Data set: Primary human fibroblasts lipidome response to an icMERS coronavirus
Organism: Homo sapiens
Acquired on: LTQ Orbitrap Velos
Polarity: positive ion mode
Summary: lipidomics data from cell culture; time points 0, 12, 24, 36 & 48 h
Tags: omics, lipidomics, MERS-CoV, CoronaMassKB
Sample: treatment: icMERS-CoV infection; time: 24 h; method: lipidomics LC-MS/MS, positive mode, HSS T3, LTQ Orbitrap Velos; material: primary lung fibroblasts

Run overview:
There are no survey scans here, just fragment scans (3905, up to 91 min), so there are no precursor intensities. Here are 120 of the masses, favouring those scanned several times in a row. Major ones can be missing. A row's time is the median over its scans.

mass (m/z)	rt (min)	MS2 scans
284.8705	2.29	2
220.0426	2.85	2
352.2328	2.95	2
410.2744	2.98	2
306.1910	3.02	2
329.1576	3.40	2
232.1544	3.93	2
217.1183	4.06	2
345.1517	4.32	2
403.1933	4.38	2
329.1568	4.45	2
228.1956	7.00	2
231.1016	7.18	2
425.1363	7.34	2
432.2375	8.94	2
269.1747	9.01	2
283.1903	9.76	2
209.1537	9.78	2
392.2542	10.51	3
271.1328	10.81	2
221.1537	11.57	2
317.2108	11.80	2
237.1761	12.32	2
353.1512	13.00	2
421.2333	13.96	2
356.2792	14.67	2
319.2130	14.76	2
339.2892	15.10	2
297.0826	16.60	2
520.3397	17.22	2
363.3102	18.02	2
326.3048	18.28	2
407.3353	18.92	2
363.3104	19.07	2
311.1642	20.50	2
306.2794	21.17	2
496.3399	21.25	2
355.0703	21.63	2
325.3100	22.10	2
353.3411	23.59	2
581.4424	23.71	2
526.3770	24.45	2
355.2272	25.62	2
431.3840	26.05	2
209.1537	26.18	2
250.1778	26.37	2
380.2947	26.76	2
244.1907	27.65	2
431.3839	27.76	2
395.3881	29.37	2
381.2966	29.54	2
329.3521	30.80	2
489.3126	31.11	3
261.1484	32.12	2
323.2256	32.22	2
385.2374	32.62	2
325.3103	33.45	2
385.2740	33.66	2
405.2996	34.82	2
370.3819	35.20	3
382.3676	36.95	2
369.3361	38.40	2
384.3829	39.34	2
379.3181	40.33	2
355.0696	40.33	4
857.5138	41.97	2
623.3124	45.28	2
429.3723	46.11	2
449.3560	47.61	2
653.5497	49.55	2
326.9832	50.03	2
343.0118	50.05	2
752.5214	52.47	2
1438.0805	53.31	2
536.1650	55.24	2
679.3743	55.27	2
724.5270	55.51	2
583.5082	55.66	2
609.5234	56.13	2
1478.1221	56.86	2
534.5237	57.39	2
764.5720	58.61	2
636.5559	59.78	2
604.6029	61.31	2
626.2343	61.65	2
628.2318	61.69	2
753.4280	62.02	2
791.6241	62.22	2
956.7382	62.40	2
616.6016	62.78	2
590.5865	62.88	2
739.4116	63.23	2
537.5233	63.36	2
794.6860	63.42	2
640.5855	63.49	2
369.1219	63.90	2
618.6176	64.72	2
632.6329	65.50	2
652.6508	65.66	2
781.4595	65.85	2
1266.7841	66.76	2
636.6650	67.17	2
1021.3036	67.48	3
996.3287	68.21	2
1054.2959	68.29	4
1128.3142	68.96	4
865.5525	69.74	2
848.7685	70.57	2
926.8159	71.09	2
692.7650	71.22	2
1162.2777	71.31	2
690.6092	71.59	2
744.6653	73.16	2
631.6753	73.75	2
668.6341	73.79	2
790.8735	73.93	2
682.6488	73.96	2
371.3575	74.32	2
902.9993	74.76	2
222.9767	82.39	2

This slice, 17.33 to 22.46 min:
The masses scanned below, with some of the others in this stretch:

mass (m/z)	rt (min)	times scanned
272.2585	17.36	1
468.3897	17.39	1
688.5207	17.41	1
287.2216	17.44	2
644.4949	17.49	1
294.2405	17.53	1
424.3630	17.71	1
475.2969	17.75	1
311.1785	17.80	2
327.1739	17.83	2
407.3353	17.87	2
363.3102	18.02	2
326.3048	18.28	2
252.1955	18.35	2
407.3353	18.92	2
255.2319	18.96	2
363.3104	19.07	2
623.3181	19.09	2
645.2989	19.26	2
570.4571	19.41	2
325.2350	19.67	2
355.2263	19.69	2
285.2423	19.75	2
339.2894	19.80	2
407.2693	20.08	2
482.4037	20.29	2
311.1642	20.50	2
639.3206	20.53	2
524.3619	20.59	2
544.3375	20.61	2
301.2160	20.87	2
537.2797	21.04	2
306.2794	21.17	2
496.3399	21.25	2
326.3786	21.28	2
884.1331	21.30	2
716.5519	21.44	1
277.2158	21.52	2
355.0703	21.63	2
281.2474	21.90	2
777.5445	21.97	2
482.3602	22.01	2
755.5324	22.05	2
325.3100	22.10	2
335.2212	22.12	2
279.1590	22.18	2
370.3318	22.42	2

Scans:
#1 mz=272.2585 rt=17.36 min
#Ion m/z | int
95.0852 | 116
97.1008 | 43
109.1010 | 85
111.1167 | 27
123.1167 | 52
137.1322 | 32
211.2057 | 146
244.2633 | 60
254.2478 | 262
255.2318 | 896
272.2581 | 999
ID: Ion C16H34NO2+, likely [M+H]+ of C16H33NO2; structure open. Confidence 0.96.
Assigned peaks: 95.0852 = C7H11+ | 97.1008 = C7H13+ (loss of C9H21NO2) | 109.1010 = C8H13+ | 123.1167 = C9H15+ | 211.2057 = C14H27O+ (loss of C2H7NO) | 244.2633 = C15H34NO+ (loss of CO) | 254.2478 = C16H32NO+ (loss of H2O) | 255.2318 = C16H31O2+ (loss of NH3) | 272.2581 = precursor

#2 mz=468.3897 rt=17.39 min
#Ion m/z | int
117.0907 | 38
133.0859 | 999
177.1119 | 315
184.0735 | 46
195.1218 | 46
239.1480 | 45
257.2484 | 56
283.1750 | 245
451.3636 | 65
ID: [M+NH4]+ of C24H50O7; a weak lead is Hexaethylene glycol monododecyl ether, CCCCCCCCCCCCOCCOCCOCCOCCOCCOCCO or something close to it. Confidence 0.52.
Assigned peaks: 195.1218 = C8H19O5+ | 239.1480 = C10H23O6+ | 257.2484 = C16H33O2+ | 283.1750 = C12H27O7+ (loss of C12H27N) | 451.3636 = C24H51O7+ (loss of NH3)
Ranked candidates for C24H50O7 [M+NH4]+: 34% Hexaethylene glycol monododecyl ether, CCCCCCCCCCCCOCCOCCOCCOCCOCCOCCO | 66% other

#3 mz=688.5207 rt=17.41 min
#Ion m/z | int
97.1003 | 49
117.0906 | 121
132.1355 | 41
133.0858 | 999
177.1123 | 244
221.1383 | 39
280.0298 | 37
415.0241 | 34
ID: [M+NH4]+ of C34H70O12; a weak lead is CCCCCCCCCCCCOCCOCCOCCOCCOCCOCCOCCOCCOCCOCCOCCO or something close to it. Confidence 0.68.
Assigned peaks: 97.1003 = C7H13+ | 117.0906 = C6H13O2+ | 133.0858 = C6H13O3+ | 177.1123 = C8H17O4+

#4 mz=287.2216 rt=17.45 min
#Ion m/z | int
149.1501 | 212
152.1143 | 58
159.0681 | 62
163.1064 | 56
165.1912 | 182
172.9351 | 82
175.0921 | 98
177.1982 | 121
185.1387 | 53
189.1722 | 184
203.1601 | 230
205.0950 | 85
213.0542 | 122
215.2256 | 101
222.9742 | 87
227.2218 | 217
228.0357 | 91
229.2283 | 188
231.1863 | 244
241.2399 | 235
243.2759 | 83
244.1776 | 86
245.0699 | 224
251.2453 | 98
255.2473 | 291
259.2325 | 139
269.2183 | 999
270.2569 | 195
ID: Tentative composition C16H31O4+. Some main peaks are unassigned, so the spectrum may be mixed.

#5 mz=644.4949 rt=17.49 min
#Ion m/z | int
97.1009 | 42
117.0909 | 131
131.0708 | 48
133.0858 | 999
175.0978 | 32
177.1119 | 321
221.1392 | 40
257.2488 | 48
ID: [M+NH4]+ of C32H66O11; a weak lead is CCCCCCCCCCCCOCCOCCOCCOCCOCCOCCOCCOCCOCCOCCO or something close to it. Confidence 0.55.
Assigned peaks: 97.1009 = C7H13+ | 117.0909 = C6H13O2+ | 131.0708 = C6H11O3+ | 133.0858 = C6H13O3+ | 177.1119 = C8H17O4+

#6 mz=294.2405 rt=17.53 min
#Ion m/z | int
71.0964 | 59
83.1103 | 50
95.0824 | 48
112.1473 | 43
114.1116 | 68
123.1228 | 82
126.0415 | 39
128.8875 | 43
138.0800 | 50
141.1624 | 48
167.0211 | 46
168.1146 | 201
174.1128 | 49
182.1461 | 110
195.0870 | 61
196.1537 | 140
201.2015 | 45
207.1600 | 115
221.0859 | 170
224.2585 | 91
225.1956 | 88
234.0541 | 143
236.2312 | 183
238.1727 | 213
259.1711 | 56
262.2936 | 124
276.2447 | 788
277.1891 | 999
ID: Tentative composition C16H33NNaO2+. Another ion of the same compound would help confirm this. Some main peaks are unassigned, so the spectrum may be mixed.

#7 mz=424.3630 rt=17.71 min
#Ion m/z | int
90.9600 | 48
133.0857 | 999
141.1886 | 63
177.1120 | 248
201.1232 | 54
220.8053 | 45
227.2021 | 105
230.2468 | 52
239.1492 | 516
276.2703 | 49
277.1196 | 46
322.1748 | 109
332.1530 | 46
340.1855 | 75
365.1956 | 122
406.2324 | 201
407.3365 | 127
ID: Tentative composition C22H50NO6+. Another ion of the same compound would help confirm this. Confidence 0.58.
Assigned peaks: 230.2468 = C14H32NO+ (loss of C8H18O5) | 239.1492 = C10H23O6+ (loss of C12H27N) | 407.3365 = C22H47O6+ (loss of NH3)

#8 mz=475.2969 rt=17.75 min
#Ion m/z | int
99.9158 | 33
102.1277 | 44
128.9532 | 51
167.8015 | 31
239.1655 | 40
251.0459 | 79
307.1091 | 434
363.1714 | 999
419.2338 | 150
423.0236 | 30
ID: Ion C28H44O4P+, likely [M+H]+ of C28H43O4P; structure open. Confidence 0.92. Likely class: Organic phosphoric acids and derivatives. This scan alone may not settle the call.
Assigned peaks: 251.0459 = C12H12O4P+ | 307.1091 = C16H20O4P+ (loss of C12H24) | 363.1714 = C20H28O4P+ (loss of C8H16) | 419.2338 = C24H36O4P+ (loss of C4H8)
Ranked candidates for C28H43O4P [M+H]+: 34% bis(2,4-ditert-butylphenyl) hydrogen phosphate, CC(C)(C)c1ccc(OP(=O)(O)Oc2ccc(C(C)(C)C)cc2C(C)(C)C)c(C(C)(C)C)c1 | 9% bis(4-tert-butylphenyl) 2-ethylhexyl phosphate, CCCCC(CC)COP(=O)(Oc1ccc(C(C)(C)C)cc1)Oc1ccc(C(C)(C)C)cc1 | 5% CC(C)(C)CC(C)(C)c1ccc(OP(=O)(O)Oc2ccc(C(C)(C)CC(C)(C)C)cc2)cc1 | 52% other

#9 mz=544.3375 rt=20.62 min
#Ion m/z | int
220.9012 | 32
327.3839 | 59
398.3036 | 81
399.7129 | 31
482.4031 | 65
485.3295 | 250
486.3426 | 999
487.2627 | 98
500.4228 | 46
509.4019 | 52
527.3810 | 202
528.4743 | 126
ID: Tentative composition C26H52NNaO7P+.

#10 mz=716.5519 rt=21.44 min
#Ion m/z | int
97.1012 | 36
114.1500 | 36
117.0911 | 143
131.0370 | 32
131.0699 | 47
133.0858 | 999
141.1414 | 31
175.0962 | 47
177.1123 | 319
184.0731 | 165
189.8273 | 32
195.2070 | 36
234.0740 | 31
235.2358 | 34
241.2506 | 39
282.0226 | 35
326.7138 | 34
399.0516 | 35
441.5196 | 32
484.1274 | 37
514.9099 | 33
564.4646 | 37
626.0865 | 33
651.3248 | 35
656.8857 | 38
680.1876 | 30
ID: Ion C36H78NO12+, likely [M+NH4]+ of C36H74O12; structure open. Confidence 0.94.
Assigned peaks: 117.0911 = C6H13O2+ | 131.0699 = C6H11O3+ | 133.0858 = C6H13O3+ | 175.0962 = C8H15O4+ | 177.1123 = C8H17O4+
Ranked candidates for C36H74O12 [M+NH4]+: 52% CCCCCCCCCCCCCCOCCOCCOCCOCCOCCOCCOCCOCCOCCOCCOCCO | 48% other

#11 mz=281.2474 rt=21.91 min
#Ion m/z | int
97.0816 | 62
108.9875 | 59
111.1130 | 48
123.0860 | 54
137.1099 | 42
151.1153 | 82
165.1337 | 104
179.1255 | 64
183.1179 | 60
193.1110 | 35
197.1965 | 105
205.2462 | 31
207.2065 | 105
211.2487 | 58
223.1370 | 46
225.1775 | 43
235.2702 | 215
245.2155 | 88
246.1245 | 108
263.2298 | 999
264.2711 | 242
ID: Tentative composition C18H33O2+. Some main peaks are unassigned, so the spectrum may be mixed.

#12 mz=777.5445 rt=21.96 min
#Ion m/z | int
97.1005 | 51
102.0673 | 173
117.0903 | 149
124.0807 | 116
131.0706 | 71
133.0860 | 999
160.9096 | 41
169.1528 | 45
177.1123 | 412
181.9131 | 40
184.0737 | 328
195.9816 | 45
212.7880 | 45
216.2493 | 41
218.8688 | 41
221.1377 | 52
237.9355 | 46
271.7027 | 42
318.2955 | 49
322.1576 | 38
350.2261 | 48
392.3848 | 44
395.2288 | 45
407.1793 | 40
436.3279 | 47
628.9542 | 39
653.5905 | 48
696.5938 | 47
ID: Low-mass fragments fit 133.0860 C6H13O3+, 131.0706 C6H11O3+, 97.1005 C7H13+.

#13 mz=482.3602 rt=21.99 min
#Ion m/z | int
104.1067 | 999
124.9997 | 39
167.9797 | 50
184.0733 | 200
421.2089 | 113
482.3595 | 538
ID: Probably LPC O-16:0, C24H52NO6P, as [M+H]+. Confidence 0.82.
Assigned peaks: 104.1067 = C5H14NO+ | 184.0733 = C5H15NO4P+ | 482.3595 = precursor

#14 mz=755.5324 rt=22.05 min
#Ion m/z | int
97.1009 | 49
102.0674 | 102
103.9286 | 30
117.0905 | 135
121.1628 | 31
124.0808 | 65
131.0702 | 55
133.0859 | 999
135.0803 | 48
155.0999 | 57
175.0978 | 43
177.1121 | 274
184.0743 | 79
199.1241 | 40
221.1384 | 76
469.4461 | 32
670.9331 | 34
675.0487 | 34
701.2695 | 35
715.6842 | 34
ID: A weak lead: PE 36:5, C41H72NO8P, [M+NH4]+. This scan alone may not settle the call. Confidence 0.69.
Assigned peaks: 97.1009 = C7H13+ | 117.0905 = C6H13O2+ | 131.0702 = C6H11O3+ | 135.0803 = C9H11O+

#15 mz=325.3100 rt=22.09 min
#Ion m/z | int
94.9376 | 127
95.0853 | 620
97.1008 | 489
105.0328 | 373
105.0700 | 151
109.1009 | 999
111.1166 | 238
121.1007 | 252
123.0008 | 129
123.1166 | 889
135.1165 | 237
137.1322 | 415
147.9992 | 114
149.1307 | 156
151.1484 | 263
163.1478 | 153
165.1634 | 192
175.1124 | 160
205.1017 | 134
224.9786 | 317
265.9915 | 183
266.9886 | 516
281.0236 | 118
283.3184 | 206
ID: Ion C21H41O2+, likely [M+H]+ of C21H40O2; structure open. Confidence 0.87.
Assigned peaks: 95.0853 = C7H11+ | 97.1008 = C7H13+ | 105.0700 = C8H9+ | 109.1009 = C8H13+ | 111.1166 = C8H15+ | 121.1007 = C9H13+ | 123.1166 = C9H15+ | 135.1165 = C10H15+ | 137.1322 = C10H17+ (loss of C11H24O2) | 151.1484 = C11H19+ (loss of C10H22O2) | 163.1478 = C12H19+ | 165.1634 = C12H21+ (loss of C9H20O2)

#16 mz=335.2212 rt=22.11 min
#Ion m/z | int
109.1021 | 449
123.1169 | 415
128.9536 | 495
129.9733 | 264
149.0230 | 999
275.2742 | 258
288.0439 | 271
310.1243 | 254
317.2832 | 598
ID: Tentative composition C20H31O4+.

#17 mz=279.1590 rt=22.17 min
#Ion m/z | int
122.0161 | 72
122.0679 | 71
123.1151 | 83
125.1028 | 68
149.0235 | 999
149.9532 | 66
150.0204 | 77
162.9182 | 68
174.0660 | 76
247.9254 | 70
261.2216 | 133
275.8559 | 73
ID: Ion C16H23O4+, likely [M+H]+ of C16H22O4; structure open. Confidence 0.86.
Assigned peaks: 149.0235 = C8H5O3+ (loss of C8H18O)
Ranked candidates for C16H22O4 [M+H]+: 29% Dibutyl phthalate, CCCCOC(=O)c1ccccc1C(=O)OCCCC | 5% Diisobutyl phthalate, CC(C)COC(=O)c1ccccc1C(=O)OCC(C)C | 4% Octyl hydrogen phthalate, CCCCCCCCOC(=O)c1ccccc1C(=O)O | 62% other

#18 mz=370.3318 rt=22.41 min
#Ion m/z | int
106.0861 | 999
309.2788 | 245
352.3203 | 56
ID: Probably FA 18:1 amide of diethanolamine, C22H43NO3, as [M+H]+. Confidence 0.73.
Assigned peaks: 106.0861 = C4H12NO2+ | 309.2788 = C20H37O2+ (loss of C2H7NO) | 352.3203 = C22H42NO2+ (loss of H2O)

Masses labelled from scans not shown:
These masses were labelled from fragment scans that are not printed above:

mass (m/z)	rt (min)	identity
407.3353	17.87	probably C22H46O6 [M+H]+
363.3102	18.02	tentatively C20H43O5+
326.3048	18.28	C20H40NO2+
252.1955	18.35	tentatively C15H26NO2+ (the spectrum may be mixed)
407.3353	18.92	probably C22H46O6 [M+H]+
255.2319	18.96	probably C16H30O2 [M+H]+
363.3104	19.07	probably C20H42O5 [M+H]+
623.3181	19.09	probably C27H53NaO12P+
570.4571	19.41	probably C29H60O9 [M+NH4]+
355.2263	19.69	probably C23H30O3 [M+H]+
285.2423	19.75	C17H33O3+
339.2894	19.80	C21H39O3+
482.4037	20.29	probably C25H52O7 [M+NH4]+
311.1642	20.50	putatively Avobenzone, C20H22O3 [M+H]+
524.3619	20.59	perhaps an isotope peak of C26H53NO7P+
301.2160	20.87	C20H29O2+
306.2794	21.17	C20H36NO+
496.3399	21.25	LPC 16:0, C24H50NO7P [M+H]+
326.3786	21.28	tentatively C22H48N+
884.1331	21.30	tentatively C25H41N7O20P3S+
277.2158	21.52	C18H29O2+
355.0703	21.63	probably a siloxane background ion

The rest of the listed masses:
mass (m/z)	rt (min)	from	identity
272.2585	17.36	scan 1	probably C16H33NO2 [M+H]+
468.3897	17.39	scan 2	tentatively Hexaethylene glycol monododecyl ether or an isomer, C24H50O7 [M+NH4]+, usually a lab contaminant
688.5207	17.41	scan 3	tentatively CCCCCCCCCCCCOCCOCCOCCOCCOCCOCCOCCOCCOCCOCCOCCO or an isomer, C34H70O12 [M+NH4]+, usually a lab contaminant
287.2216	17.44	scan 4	tentatively C16H31O4+ (the spectrum may be mixed)
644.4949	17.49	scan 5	tentatively CCCCCCCCCCCCOCCOCCOCCOCCOCCOCCOCCOCCOCCOCCO or an isomer, C32H66O11 [M+NH4]+, usually a lab contaminant
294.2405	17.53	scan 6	tentatively C16H33NNaO2+ (the spectrum may be mixed)
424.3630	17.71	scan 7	tentatively C22H50NO6+, in a PEG-type series, so probably a contaminant
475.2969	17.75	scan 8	probably C28H43O4P [M+H]+
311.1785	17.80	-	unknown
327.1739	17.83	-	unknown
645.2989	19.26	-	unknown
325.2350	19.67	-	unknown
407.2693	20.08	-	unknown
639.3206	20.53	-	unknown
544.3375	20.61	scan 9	tentatively C26H52NNaO7P+
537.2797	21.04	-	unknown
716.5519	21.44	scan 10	probably C36H74O12 [M+NH4]+
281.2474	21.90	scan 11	tentatively C18H33O2+ (the spectrum may be mixed)
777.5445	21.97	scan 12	unknown
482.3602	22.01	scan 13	likely LPC O-16:0, C24H52NO6P [M+H]+
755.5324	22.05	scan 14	tentatively PE 36:5, C41H72NO8P [M+NH4]+
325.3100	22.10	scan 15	probably C21H40O2 [M+H]+
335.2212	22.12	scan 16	tentatively C20H31O4+
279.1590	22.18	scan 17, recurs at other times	probably C16H22O4 [M+H]+ (perhaps background, or a peak's tail)
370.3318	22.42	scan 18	likely FA 18:1 amide of diethanolamine, C22H43NO3 [M+H]+, usually a lab contaminant